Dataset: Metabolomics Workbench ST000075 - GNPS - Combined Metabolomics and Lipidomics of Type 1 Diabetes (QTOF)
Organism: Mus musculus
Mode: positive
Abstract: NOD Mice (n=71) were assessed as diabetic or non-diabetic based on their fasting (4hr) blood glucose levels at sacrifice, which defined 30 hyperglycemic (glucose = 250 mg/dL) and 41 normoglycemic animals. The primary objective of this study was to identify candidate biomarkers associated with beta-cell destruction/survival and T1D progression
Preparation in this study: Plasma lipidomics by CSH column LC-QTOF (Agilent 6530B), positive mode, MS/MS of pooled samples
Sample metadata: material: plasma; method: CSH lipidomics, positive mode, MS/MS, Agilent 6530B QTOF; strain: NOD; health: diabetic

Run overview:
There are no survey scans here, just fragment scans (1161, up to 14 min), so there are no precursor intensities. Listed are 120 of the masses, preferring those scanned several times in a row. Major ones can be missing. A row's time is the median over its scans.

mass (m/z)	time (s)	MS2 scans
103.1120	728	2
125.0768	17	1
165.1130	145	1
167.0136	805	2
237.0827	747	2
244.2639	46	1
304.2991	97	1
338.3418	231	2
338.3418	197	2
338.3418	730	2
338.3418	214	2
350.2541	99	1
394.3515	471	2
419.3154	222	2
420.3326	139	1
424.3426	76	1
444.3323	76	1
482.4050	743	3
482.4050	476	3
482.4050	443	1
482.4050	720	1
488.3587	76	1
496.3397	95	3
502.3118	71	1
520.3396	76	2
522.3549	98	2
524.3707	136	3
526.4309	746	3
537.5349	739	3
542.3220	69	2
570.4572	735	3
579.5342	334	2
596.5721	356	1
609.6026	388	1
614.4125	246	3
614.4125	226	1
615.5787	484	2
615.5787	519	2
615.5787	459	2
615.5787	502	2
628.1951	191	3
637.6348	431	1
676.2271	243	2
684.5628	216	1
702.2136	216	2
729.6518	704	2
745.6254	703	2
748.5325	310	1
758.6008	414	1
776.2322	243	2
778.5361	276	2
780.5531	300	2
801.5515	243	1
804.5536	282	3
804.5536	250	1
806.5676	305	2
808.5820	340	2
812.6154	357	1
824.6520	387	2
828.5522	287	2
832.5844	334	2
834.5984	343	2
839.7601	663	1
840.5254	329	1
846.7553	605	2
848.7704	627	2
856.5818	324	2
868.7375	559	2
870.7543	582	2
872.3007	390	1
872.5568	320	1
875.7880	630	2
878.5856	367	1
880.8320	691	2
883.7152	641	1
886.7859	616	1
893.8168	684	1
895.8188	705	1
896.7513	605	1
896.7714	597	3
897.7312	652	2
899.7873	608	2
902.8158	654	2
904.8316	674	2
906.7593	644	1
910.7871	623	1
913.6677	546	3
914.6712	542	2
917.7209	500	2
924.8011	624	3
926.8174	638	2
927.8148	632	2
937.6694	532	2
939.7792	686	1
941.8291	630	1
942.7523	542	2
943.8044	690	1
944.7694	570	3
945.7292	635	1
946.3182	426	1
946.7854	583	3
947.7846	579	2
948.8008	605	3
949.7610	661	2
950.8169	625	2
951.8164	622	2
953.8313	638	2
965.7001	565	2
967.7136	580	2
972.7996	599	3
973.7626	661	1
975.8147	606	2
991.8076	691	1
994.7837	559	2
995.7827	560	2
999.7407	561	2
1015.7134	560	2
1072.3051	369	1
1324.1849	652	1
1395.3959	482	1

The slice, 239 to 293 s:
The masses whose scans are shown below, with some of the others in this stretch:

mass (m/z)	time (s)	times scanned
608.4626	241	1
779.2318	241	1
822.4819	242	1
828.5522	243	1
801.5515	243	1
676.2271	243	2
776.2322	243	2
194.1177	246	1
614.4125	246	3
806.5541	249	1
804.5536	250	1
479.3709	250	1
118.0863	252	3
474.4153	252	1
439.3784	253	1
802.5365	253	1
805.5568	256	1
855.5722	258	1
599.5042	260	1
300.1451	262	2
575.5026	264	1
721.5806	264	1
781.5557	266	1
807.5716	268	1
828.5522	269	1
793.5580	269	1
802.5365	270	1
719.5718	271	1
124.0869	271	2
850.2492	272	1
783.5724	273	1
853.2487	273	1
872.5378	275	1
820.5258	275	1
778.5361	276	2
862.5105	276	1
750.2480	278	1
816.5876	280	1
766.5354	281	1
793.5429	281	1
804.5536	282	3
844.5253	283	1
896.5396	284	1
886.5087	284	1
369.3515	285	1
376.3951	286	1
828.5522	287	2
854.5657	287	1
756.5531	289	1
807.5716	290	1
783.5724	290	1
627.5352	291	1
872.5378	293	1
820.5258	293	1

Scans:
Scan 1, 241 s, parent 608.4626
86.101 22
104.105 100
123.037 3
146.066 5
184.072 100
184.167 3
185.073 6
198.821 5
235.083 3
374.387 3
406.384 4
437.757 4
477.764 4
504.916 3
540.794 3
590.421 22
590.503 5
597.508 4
Fragments are those of a lysophosphatidylcholine. Mass fits LPC 24:0, C32H66NO7P, as [M+H]+. Branching and the place of the chain on the backbone are not determined.

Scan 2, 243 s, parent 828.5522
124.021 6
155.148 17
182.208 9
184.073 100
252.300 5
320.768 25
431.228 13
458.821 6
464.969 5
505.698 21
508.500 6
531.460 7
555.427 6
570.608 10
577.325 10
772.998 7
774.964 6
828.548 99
PC 40:9, C48H78NO8P, [M+H]+; phosphatidylcholine by its class-specific fragments.
Peak formulas, by exact mass:
- 184.073 C5H15NO4P+
- 828.548 C48H79NO8P+ (precursor)

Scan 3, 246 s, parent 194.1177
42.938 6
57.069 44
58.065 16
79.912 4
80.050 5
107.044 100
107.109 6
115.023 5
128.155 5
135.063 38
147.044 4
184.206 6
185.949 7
Ion C11H16NO2+, likely [M+H]+ of C11H15NO2; structure open. Some main peaks are unassigned, so the spectrum may be mixed.

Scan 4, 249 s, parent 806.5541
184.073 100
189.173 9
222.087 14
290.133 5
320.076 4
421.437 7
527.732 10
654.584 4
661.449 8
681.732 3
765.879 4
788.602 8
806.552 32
Tentative composition C42H81NO11P+. Estimated probability 0.81. Likely class: Glycerophospholipids.
Peak formulas, by exact mass:
- 184.073 C5H15NO4P+
- 806.552 C42H81NO11P+ (precursor)

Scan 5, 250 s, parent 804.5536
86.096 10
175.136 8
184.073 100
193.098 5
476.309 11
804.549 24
PC 38:7, C46H78NO8P, [M+H]+; phosphatidylcholine by its class-specific fragments. Sum composition; the individual chains are not resolved.
Peak formulas, by exact mass:
- 86.096 C5H12N+
- 184.073 C5H15NO4P+
- 193.098 C8H18O3P+
- 804.549 C46H79NO8P+ (precursor)

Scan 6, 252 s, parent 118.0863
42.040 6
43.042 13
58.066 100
Ion formula C5H12NO2+; adduct and structure open.

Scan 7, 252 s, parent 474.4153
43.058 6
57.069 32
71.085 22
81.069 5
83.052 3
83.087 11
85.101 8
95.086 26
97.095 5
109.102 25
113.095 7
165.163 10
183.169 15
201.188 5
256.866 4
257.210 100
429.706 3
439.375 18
Lipid: DG 12:0_12:0 (C27H52O5, [M+NH4]+).
Peak formulas, by exact mass:
- 57.069 C4H9+
- 71.085 C5H11+
- 81.069 C6H9+
- 85.101 C6H13+
- 95.086 C7H11+
- 113.095 C7H13O+
- 165.163 C12H21+
- 257.210 C15H29O3+

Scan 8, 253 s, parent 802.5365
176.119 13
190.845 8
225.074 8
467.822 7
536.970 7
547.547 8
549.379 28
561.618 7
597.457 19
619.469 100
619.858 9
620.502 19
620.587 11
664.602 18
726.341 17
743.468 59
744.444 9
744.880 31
Tentative composition C44H78NNaO8P+. Estimated probability 0.58. Likely class: Glycerophospholipids.
Peak formulas, by exact mass:
- 176.119 C12H16O+•
- 225.074 C9H14NaO5+
- 547.547 C37H71O2+
- 620.587 C42H77NaO+•

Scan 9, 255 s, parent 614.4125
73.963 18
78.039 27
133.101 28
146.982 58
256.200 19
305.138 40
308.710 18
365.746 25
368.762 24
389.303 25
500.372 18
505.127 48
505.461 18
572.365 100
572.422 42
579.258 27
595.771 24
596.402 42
Precursor loses H2O to 596.402, C3H6 to 572.365. Small ions: 133.101 C10H13+.

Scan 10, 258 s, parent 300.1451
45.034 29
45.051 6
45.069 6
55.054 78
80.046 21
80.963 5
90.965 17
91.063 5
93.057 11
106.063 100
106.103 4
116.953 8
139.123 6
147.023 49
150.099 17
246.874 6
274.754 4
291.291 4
Small ions: 139.123 C8H15N2+, 55.054 C4H7+.

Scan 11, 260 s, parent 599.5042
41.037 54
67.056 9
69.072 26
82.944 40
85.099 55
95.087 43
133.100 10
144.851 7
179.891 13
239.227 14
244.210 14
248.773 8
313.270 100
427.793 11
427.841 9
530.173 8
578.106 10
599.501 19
Tentative composition C39H67O4+. Some main peaks are unassigned, so the spectrum may be mixed.

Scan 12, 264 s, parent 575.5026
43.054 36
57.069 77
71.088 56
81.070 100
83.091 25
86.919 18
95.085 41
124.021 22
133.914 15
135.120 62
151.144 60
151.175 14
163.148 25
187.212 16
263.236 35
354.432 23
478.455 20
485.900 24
Small ions: 163.148 C12H19+, 95.085 C7H11+, 81.070 C6H9+, 43.054 C3H7+.

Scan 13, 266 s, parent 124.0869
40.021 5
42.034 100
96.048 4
Ion C6H10N3+, likely [M+H]+ of C6H9N3; structure open. Estimated probability 0.78.
Peak formulas, by exact mass:
- 42.034 C2H4N+ (C4H6N2 lost)

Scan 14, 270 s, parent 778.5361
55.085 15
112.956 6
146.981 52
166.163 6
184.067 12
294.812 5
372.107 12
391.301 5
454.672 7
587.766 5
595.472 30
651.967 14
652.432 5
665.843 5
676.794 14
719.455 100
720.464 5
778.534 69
Ion formula C42H78NNaO8P+; adduct and structure open.

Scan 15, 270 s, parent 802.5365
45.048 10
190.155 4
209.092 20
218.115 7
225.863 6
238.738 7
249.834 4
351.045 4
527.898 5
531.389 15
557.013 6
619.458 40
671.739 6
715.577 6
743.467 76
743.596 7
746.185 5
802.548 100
Tentative composition C44H78NNaO8P+.

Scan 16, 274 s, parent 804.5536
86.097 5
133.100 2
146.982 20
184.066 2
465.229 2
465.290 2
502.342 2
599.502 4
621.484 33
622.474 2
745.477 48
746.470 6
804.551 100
Ion C44H80NNaO8P+, likely [M+Na]+ of C44H80NO8P; structure open. Estimated probability 0.70. Likely class: Glycerophospholipids.
Peak formulas, by exact mass:
- 86.097 C5H12N+
- 133.100 C10H13+
- 146.982 C2H5NaO4P+
- 745.477 C41H71NaO8P+ (C3H9N lost)
- 746.470 C40H70NNaO8P+ (C4H10 lost)
- 804.551 C44H80NNaO8P+ (precursor)

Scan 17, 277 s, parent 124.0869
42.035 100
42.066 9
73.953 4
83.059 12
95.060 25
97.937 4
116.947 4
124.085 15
Ion formula C6H10N3+; adduct and structure open. A better scan would help confirm this.

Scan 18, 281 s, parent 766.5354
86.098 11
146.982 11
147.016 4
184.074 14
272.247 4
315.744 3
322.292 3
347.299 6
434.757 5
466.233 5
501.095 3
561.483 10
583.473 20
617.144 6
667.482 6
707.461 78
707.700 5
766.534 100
Ion C41H78NNaO8P+, likely [M+Na]+ of C41H78NO8P; structure open. Estimated probability 0.83. Likely class: Glycerophospholipids.
Peak formulas, by exact mass:
- 146.982 C2H5NaO4P+
- 466.233 C22H38NNaO6P+
- 561.483 C34H66NaO4+
- 583.473 C38H63O4+
- 707.461 C38H69NaO8P+ (C3H9N lost)
- 766.534 C41H78NNaO8P+ (precursor)

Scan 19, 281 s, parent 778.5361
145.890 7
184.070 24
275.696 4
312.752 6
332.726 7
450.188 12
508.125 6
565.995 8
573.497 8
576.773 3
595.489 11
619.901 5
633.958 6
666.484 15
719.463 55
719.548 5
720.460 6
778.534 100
Likely the lipid PC 34:3 (C42H78NO8P, [M+Na]+). Estimated probability 0.75.
Peak formulas, by exact mass:
- 719.463 C39H69NaO8P+ (C3H9N lost)
- 720.460 C38H68NNaO8P+ (C4H10 lost)
- 778.534 C42H78NNaO8P+ (precursor)

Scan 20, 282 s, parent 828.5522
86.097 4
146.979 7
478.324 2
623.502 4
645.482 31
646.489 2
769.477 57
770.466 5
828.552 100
Ion C46H80NNaO8P+, likely [M+Na]+ of C46H80NO8P; structure open. Estimated probability 0.86. Likely class: Glycerophospholipids.
Peak formulas, by exact mass:
- 86.097 C5H12N+
- 769.477 C43H71NaO8P+ (C3H9N lost)
- 828.552 C46H80NNaO8P+ (precursor)

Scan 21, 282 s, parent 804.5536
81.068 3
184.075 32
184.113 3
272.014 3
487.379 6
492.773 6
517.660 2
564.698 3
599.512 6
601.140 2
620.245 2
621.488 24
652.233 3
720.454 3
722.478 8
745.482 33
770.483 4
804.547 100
Precursor loses C3H9N to 745.482.

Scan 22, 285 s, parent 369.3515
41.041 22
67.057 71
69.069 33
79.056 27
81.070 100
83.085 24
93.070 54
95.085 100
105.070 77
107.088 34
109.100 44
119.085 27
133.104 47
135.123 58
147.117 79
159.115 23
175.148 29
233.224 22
Ion formula C27H45+; adduct and structure open. Estimated probability 1.00. Likely class: Steroids and steroid derivatives.
Chance of each structure:
- 18% Cholestan-3-One, CC(C)CCCC(C)C1CCC2C3CCC4CC(=O)CCC4(C)C3CCC12C as [M+H-H2O]+
- 7% 5-beta-cholestan-3-beta,6-beta-diol, CC(C)CCCC(C)C1CCC2C3CC(O)C4CC(O)CCC4(C)C3CCC12C as [M+H-2H2O]+
- 6% 5beta-cholestane-3alpha,7alpha-diol, CC(C)CCCC(C)C1CCC2C3C(O)CC4CC(O)CCC4(C)C3CCC12C as [M+H-2H2O]+
- 6% 5alpha-Hydroxycholesterol, CC(C)CCCC(C)C1CCC2C3CCC4(O)CC(O)CCC4(C)C3CCC12C as [M+H-2H2O]+
- 5% CC(C)CCCC(C)C1CCC2C3CCC4CC(O)CC(O)C4(C)C3CCC12C as [M+H-2H2O]+
- 58% none of these
Peak formulas, by exact mass:
- 69.069 C5H9+
- 81.070 C6H9+
- 83.085 C6H11+
- 93.070 C7H9+
- 95.085 C7H11+
- 105.070 C8H9+
- 119.085 C9H11+
- 147.117 C11H15+
- 175.148 C13H19+

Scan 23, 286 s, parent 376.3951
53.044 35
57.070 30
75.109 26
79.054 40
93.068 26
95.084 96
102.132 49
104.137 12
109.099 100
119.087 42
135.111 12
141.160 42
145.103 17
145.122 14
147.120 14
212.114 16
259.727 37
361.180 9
Small ions: 79.054 C6H7+, 57.070 C4H9+.

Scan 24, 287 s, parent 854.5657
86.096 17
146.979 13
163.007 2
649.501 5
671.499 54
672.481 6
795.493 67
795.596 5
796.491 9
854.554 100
Ion C48H82NNaO8P+, likely [M+Na]+ of C48H82NO8P; structure open. Estimated probability 0.94.
Peak formulas, by exact mass:
- 86.096 C5H12N+
- 795.493 C45H73NaO8P+ (C3H9N lost)
- 796.491 C44H72NNaO8P+ (C4H10 lost)

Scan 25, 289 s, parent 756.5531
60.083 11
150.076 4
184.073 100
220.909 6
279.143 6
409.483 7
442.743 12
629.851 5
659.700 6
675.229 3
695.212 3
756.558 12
Lipid: PC 34:3 (C42H78NO8P, [M+H]+).
Peak formulas, by exact mass:
- 150.076 C5H12NO4+
- 184.073 C5H15NO4P+
- 756.558 C42H79NO8P+ (precursor)

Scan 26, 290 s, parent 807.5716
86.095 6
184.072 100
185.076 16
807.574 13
Tentative composition C44H82NNaO8P+. Estimated probability 0.86. Likely class: Glycerophospholipids. What was isolated is the M+1 isotope of that ion.

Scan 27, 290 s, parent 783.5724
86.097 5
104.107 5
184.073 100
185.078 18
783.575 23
Small ions: 104.107 C5H14NO+, 86.097 C5H12N+.

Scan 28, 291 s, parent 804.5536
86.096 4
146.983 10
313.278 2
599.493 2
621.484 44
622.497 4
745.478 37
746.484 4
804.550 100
Ion formula C44H80NNaO8P+; adduct and structure open. Estimated probability 0.99. Likely class: Glycerophospholipids.
Peak formulas, by exact mass:
- 86.096 C5H12N+
- 745.478 C41H71NaO8P+ (C3H9N lost)
- 804.550 C44H80NNaO8P+ (precursor)

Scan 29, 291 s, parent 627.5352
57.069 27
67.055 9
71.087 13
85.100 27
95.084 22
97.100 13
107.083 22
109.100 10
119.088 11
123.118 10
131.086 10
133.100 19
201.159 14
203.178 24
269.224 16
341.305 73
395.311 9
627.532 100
Small ions: 133.100 C10H13+, 67.055 C5H7+.

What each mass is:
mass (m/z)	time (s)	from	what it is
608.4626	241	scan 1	LPC 24:0, C32H66NO7P [M+H]+
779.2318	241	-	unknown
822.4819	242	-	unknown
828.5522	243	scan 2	PC 40:9, C48H78NO8P [M+H]+
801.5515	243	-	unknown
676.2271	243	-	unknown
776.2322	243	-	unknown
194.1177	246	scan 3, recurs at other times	probably C11H15NO2 [M+H]+ (the spectrum may be mixed) (perhaps background, or a peak's tail)
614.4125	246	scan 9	unknown
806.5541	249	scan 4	tentatively C42H81NO11P+
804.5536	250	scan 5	PC 38:7, C46H78NO8P [M+H]+
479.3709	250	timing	probably [M+Na]+ of the molecule that gives 474.4153 (DG 12:0_12:0)
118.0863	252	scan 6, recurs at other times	probably C5H12NO2+ (perhaps background, or a peak's tail)
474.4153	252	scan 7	DG 12:0_12:0, C27H52O5 [M+NH4]+
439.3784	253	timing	probably [M+H-H2O]+ of the molecule that gives 474.4153 (DG 12:0_12:0)
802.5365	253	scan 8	tentatively C44H78NNaO8P+
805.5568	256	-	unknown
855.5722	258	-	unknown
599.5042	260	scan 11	tentatively C39H67O4+ (the spectrum may be mixed)
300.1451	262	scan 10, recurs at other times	unknown (perhaps background, or a peak's tail)
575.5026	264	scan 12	unknown
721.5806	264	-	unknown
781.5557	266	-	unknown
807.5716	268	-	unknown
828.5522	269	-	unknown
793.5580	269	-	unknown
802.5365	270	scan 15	tentatively C44H78NNaO8P+
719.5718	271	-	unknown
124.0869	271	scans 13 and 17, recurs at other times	probably C6H9N3 [M+H]+ (perhaps background, or a peak's tail)
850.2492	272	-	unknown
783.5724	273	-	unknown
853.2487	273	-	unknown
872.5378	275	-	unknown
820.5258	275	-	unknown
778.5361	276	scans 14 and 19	likely PC 34:3, C42H78NO8P [M+Na]+
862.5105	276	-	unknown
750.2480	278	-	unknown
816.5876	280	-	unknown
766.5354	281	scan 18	probably C41H78NO8P [M+Na]+
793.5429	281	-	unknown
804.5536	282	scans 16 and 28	probably C44H80NO8P [M+Na]+
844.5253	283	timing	probably [M+K]+ of the molecule that gives 828.5522 (C46H80NO8P)
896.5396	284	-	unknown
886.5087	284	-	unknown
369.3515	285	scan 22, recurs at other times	C27H45+ (perhaps background, or a peak's tail)
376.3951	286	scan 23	unknown
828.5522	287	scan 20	probably C46H80NO8P [M+Na]+
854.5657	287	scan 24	probably C48H82NO8P [M+Na]+
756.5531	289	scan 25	PC 34:3, C42H78NO8P [M+H]+
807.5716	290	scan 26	perhaps an isotope peak of C44H82NNaO8P+
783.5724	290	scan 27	unknown
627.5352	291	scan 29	unknown
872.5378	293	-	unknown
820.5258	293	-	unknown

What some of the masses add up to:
- At 252 s, 3 masses probably come from one molecule, DG 12:0_12:0 (C27H52O5): 474.4153 [M+NH4]+, 479.3709 [M+Na]+ and 439.3784 [M+H-H2O]+.
- At 287 s, 2 masses probably come from one molecule, C46H80NO8P: 828.5522 [M+Na]+ and 844.5253 [M+K]+.